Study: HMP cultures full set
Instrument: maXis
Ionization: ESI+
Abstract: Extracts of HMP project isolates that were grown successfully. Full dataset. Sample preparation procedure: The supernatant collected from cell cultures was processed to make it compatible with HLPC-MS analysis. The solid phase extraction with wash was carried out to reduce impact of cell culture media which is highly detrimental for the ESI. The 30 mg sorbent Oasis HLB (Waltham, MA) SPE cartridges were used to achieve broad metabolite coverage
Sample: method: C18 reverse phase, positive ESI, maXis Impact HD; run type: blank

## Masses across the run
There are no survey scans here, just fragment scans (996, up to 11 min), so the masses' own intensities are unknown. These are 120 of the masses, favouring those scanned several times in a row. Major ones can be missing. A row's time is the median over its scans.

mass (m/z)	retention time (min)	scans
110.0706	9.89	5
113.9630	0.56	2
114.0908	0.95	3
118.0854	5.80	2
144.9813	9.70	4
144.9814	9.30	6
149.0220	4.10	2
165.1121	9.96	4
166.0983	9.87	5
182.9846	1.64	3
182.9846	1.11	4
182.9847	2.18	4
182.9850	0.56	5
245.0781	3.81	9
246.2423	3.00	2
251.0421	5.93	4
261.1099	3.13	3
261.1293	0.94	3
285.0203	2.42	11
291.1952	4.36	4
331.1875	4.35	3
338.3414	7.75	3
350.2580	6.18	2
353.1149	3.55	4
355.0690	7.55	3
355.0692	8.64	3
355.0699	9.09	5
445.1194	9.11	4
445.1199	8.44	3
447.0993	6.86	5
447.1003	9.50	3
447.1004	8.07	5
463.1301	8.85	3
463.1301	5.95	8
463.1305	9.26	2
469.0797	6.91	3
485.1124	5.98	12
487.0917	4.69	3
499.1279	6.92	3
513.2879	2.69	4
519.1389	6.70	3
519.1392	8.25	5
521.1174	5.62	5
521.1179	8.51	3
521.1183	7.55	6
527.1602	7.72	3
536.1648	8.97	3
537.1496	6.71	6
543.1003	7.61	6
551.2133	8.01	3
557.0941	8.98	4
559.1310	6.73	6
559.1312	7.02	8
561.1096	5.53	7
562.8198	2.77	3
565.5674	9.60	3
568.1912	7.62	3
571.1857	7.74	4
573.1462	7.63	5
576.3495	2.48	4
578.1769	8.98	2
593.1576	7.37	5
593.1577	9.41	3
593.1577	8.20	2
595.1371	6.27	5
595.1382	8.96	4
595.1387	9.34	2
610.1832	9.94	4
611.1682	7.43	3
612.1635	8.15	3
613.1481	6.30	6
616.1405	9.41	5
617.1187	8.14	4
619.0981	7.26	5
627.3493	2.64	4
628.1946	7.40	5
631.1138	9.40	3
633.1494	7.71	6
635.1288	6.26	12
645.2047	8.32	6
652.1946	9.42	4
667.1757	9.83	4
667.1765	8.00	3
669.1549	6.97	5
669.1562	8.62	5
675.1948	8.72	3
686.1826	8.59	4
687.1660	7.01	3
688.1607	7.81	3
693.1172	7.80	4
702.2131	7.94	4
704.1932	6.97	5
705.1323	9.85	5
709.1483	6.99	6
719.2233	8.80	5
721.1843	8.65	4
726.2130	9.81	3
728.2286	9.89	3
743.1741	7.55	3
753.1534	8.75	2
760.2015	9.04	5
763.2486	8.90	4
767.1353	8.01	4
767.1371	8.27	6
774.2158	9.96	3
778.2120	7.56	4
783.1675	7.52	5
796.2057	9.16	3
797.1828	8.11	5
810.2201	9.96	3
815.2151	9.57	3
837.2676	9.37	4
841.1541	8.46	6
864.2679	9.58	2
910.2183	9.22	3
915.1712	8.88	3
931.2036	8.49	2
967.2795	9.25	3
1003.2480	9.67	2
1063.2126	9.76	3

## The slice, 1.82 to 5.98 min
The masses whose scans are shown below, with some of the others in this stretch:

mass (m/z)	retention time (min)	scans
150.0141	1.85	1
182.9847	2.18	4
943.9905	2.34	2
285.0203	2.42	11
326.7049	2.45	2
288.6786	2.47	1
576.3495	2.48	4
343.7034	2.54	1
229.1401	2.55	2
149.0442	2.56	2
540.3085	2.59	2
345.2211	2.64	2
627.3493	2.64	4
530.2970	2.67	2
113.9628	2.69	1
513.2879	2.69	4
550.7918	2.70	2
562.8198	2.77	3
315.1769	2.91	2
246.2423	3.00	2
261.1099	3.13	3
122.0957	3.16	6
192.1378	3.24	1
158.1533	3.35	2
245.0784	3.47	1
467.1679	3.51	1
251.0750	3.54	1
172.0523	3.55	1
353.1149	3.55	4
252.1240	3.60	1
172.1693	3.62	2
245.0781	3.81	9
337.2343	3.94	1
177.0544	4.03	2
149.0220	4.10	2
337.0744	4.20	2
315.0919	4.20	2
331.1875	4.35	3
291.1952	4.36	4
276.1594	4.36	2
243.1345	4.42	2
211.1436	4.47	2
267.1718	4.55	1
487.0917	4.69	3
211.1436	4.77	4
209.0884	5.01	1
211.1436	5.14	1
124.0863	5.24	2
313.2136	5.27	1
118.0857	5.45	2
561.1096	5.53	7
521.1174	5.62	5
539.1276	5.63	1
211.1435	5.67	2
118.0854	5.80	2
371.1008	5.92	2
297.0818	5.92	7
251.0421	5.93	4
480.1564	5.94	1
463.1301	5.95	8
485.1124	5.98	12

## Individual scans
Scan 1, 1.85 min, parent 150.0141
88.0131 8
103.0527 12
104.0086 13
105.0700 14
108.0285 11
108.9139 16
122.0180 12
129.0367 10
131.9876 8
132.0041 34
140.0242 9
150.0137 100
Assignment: Mass differences fit H2O to 132.0041, CO to 122.0180, CH2O2 to 104.0086.

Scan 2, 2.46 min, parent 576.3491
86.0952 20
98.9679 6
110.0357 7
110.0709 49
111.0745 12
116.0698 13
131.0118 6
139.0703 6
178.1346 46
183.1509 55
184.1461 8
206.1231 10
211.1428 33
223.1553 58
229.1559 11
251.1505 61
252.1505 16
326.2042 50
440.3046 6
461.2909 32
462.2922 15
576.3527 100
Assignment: Likely formula C28H45N7O6 ([M+H]+, ion C28H46N7O6+).
Annotated peaks: 576.3527: C28H46N7O6+ (precursor); 251.1505: C12H19N4O2+; 229.1559: C14H19N3+•; 223.1553: C11H19N4O+; 211.1428: C11H19N2O2+; 206.1231: C6H16N5O3+; 139.0703: C3H11N2O4+; 116.0698: C5H10NO2+; 110.0709: C5H8N3+; 86.0952: C5H12N+
Ranked candidates for C28H45N7O6 [M+H]+: CC(C)CC(NC(=O)C1CCCN1C(=O)C(CC(C)C)NC(=O)C(N)Cc1cnc[nH]1)C(=O)N1CCCC1C(=O)O: 13%; CCC(C)C(NC(=O)C1CCCN1C(=O)C(NC(=O)C(N)Cc1cnc[nH]1)C(C)CC)C(=O)N1CCCC1C(=O)O (in silico): 4%; CCC(C)C(NC(=O)C(N)Cc1cnc[nH]1)C(=O)N1CCCC1C(=O)NC(CC(C)C)C(=O)N1CCCC1C(=O)O (in silico): 3%; none of these: 80%

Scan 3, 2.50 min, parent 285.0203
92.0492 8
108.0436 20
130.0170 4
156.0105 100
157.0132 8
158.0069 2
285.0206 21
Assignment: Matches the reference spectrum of Sulfachloropyridazine. Formula C10H9ClN4O2S, ion [M+H]+, structure Nc1ccc(S(=O)(=O)Nc2ccc(Cl)nn2)cc1. The isomer Sulfaclozine (Nc1ccc(S(=O)(=O)Nc2cncc(Cl)n2)cc1) fits about as well.
Annotated peaks: 285.0206: C10H10ClN4O2S+ (precursor); 156.0105: C6H6NO2S+ (loss of C4H4ClN3); 130.0170: C4H5ClN3+ (loss of C6H5NO2S); 108.0436: C6H6NO+ (loss of C4H4ClN3OS); 92.0492: C6H6N+ (loss of C4H4ClN3O2S)

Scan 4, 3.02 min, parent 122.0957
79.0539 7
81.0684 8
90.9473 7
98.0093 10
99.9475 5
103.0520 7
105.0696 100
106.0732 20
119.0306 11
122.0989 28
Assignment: Composition C8H12N+; not identified further.
Annotated peaks: 105.0696: C8H9+ (loss of NH3); 81.0684: C6H9+ (loss of C2H3N); 79.0539: C6H7+ (loss of C2H5N)

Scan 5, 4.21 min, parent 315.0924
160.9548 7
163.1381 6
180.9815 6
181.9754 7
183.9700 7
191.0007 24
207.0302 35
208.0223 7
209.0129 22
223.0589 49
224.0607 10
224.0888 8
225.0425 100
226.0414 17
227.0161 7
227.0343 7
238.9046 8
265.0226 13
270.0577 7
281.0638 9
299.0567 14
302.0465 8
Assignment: Reads as siloxane background ion.

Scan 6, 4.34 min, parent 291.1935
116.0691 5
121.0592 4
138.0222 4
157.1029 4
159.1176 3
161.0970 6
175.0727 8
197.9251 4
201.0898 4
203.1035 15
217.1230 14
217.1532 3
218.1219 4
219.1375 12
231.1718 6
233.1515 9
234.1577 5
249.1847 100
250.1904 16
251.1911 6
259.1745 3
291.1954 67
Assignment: Composition C18H27O3+; not identified further. A better scan would help confirm this.
Annotated peaks: 291.1954: C18H27O3+ (precursor); 249.1847: C16H25O2+ (loss of C2H2O); 233.1515: C15H21O2+ (loss of C3H6O); 219.1375: C14H19O2+ (loss of C4H8O); 217.1230: C14H17O2+ (loss of C4H10O)
Ranked candidates: COC(=O)CC(O)c1cc(C(C)(C)C)c(O)c(C(C)(C)C)c1 as [M+H-H2O]+: 7%; 1-(3,5-ditert-butyl-4-hydroxyphenyl)butane-1,3-dione, CC(=O)CC(=O)c1cc(C(C)(C)C)c(O)c(C(C)(C)C)c1 as [M+H]+: 4%; none of these: 89%

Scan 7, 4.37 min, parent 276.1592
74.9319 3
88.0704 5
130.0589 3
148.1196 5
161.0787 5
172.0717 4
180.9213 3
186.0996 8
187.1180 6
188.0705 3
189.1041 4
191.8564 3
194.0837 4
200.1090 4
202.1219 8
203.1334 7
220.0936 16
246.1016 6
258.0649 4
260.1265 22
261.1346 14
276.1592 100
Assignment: Likely formula C16H21NO3 ([M+H]+, ion C16H22NO3+).

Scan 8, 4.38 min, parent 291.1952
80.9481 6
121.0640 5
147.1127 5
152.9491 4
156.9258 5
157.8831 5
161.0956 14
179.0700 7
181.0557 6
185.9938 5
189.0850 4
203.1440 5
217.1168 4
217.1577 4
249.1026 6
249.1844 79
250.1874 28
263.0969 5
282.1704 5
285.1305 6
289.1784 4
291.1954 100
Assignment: Likely formula C18H26O3 ([M+H]+, ion C18H27O3+).
Annotated peaks: 291.1954: C18H27O3+ (precursor); 249.1844: C16H25O2+ (loss of C2H2O); 217.1577: C15H21O+ (loss of C3H6O2); 203.1440: C14H19O+ (loss of C4H8O2); 179.0700: C10H11O3+ (loss of C8H16); 161.0956: C11H13O+ (loss of C7H14O2); 121.0640: C8H9O+ (loss of C10H18O2)

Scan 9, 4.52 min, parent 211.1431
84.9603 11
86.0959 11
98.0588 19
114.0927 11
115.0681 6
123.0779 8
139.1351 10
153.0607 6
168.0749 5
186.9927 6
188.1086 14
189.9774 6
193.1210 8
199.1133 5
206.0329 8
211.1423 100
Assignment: Best ion formula, uncertain: C11H19N2O2+.

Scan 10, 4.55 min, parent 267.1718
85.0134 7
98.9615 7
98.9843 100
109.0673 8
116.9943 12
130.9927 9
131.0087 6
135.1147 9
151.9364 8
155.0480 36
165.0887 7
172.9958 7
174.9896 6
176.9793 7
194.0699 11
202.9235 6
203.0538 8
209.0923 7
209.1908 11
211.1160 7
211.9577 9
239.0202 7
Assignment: Likely formula C12H27O4P ([M+H]+, ion C12H28O4P+).
Annotated peaks: 209.0923: C8H18O4P+ (loss of C4H10); 98.9843: H4O4P+ (loss of C12H24)
Ranked candidates for C12H27O4P [M+H]+: Tributyl phosphate, CCCCOP(=O)(OCCCC)OCCCC: 35%; Triisobutyl phosphate, CC(C)COP(=O)(OCC(C)C)OCC(C)C: 4%; none of these: 61%

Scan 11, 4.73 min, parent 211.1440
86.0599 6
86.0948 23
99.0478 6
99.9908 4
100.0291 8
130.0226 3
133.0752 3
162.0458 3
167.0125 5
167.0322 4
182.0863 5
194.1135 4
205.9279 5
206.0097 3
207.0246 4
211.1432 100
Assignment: Likely formula C11H18N2O2 ([M+H]+, ion C11H19N2O2+).

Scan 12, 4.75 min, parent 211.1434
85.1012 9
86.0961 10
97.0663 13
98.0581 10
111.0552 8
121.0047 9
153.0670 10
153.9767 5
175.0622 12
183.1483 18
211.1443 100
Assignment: Composition C11H19N2O2+; not identified further. A better scan would help confirm this.

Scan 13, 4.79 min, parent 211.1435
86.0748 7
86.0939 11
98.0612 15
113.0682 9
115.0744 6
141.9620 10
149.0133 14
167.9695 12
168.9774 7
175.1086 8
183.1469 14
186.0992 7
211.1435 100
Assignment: Likely formula C11H18N2O2 ([M+H]+, ion C11H19N2O2+).

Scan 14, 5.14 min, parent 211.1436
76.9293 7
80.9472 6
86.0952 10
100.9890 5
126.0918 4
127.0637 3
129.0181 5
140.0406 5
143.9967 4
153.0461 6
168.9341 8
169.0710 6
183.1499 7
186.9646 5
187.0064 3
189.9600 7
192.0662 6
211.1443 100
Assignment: Likely formula C11H18N2O2 ([M+H]+, ion C11H19N2O2+).

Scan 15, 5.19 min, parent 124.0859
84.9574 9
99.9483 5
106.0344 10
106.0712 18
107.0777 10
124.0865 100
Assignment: Best ion formula, uncertain: C6H10N3+. A better scan would help confirm this.

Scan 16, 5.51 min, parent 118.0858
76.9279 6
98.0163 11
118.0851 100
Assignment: Best ion formula, uncertain: C5H12NO2+. A better scan would help confirm this.

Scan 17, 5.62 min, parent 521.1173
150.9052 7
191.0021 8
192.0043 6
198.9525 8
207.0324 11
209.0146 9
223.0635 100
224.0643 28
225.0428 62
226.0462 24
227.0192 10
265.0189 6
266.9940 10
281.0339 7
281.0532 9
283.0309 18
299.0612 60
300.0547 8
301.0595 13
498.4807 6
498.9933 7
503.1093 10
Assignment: Reads as siloxane background ion. A better scan would help confirm this.

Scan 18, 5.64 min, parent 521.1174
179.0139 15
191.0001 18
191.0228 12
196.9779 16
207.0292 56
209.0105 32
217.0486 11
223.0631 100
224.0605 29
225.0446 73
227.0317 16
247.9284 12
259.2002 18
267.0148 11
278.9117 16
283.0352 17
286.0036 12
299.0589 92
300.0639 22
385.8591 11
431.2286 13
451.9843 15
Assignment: Reads as siloxane background ion. A better scan would help confirm this.

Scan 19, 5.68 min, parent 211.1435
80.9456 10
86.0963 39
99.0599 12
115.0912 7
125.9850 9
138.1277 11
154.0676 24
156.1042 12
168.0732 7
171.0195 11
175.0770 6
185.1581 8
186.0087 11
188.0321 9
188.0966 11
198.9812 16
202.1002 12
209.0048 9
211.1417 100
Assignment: Likely formula C11H18N2O2 ([M+H]+, ion C11H19N2O2+).

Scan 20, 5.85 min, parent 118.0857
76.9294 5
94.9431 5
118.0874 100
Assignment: Composition C5H12NO2+; not identified further. A better scan would help confirm this.

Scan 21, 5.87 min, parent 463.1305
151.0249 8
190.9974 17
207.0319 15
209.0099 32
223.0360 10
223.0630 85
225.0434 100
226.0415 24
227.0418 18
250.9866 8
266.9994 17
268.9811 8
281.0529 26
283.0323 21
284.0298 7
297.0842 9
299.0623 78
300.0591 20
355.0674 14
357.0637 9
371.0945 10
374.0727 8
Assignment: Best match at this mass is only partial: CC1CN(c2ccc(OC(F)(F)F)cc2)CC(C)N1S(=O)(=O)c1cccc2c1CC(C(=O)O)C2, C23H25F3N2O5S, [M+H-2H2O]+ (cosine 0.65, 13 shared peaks).

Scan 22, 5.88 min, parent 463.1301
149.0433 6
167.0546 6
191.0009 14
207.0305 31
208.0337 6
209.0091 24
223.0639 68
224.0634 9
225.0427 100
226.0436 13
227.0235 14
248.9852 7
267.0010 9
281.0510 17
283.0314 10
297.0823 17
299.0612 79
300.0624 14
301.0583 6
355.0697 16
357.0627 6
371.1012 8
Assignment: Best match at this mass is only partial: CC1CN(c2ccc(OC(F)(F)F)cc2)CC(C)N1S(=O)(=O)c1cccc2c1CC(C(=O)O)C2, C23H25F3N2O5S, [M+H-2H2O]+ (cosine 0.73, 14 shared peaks).

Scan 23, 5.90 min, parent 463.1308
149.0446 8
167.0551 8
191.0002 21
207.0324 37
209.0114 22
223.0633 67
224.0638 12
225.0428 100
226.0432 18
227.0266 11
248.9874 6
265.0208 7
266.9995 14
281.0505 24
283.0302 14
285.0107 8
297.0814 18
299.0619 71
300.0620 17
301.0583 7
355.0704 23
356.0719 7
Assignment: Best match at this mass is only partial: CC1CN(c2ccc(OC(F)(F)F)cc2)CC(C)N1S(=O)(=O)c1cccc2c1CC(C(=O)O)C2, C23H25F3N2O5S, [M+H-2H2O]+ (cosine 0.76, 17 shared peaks).

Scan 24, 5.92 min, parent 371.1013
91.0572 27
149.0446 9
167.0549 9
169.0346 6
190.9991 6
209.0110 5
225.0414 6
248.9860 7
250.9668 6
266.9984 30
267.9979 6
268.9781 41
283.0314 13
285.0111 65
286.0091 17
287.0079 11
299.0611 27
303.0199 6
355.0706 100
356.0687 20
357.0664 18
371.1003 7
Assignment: Reads as siloxane background ion.

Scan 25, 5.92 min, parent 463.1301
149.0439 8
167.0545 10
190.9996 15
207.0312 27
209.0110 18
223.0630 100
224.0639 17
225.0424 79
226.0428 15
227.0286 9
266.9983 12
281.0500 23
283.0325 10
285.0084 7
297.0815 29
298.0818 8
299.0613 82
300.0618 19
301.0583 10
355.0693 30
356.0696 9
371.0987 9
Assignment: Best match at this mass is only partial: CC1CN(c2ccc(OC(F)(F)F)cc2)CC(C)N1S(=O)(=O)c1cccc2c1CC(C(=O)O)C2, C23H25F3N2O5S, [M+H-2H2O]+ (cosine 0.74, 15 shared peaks).

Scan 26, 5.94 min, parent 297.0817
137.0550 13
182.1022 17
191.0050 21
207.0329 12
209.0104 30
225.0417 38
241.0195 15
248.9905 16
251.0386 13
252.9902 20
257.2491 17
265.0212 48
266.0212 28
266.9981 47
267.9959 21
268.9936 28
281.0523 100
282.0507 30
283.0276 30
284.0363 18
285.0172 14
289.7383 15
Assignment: Mass differences fit C2H6O to 251.0386, C4H8 to 241.0195.

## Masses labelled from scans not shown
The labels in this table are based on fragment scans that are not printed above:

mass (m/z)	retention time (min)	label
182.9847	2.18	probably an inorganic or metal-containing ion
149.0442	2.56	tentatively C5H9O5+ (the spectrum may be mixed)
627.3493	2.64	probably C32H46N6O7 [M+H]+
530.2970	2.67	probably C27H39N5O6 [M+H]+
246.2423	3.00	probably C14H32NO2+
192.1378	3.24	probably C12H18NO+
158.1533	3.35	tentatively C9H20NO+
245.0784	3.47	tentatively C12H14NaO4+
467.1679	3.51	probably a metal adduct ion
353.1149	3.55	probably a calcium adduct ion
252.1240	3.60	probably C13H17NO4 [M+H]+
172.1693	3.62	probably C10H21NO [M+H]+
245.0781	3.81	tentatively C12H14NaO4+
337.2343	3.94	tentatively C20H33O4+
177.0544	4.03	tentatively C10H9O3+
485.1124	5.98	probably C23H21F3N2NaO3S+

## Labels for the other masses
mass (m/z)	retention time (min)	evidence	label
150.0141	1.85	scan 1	unassigned
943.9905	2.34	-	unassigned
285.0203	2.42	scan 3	putatively Sulfachloropyridazine or an isomer, C10H9ClN4O2S [M+H]+, often an added standard
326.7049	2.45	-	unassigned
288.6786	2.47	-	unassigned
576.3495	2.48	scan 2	probably C28H45N7O6 [M+H]+
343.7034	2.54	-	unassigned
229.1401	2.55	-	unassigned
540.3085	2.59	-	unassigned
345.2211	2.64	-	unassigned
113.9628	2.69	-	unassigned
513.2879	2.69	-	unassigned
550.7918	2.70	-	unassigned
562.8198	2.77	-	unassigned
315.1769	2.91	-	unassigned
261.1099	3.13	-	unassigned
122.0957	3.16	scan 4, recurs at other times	C8H12N+ (perhaps background, or a peak's tail)
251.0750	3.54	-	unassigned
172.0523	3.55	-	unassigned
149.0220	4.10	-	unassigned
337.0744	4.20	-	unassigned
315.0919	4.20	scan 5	probably a siloxane background ion
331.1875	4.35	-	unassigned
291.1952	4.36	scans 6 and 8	probably C18H26O3 [M+H]+
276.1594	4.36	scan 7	probably C16H21NO3 [M+H]+
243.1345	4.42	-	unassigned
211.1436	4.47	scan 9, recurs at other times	tentatively C11H19N2O2+ (perhaps background, or a peak's tail)
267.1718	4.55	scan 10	probably C12H27O4P [M+H]+
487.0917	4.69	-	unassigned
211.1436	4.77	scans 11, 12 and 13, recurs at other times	probably C11H18N2O2 [M+H]+ (perhaps background, or a peak's tail)
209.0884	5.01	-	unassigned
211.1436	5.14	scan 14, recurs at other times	probably C11H18N2O2 [M+H]+ (perhaps background, or a peak's tail)
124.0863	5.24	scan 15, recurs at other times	tentatively C6H10N3+ (perhaps background, or a peak's tail)
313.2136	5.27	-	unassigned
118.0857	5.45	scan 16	tentatively C5H12NO2+
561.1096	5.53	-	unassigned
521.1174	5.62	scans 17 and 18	probably a siloxane background ion
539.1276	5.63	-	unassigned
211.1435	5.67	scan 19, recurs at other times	probably C11H18N2O2 [M+H]+ (perhaps background, or a peak's tail)
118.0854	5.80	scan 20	probably C5H12NO2+
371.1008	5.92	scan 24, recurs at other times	probably a siloxane background ion (perhaps background, or a peak's tail)
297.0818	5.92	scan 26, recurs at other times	unassigned (perhaps background, or a peak's tail)
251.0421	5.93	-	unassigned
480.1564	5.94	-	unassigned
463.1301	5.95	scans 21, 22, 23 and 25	unassigned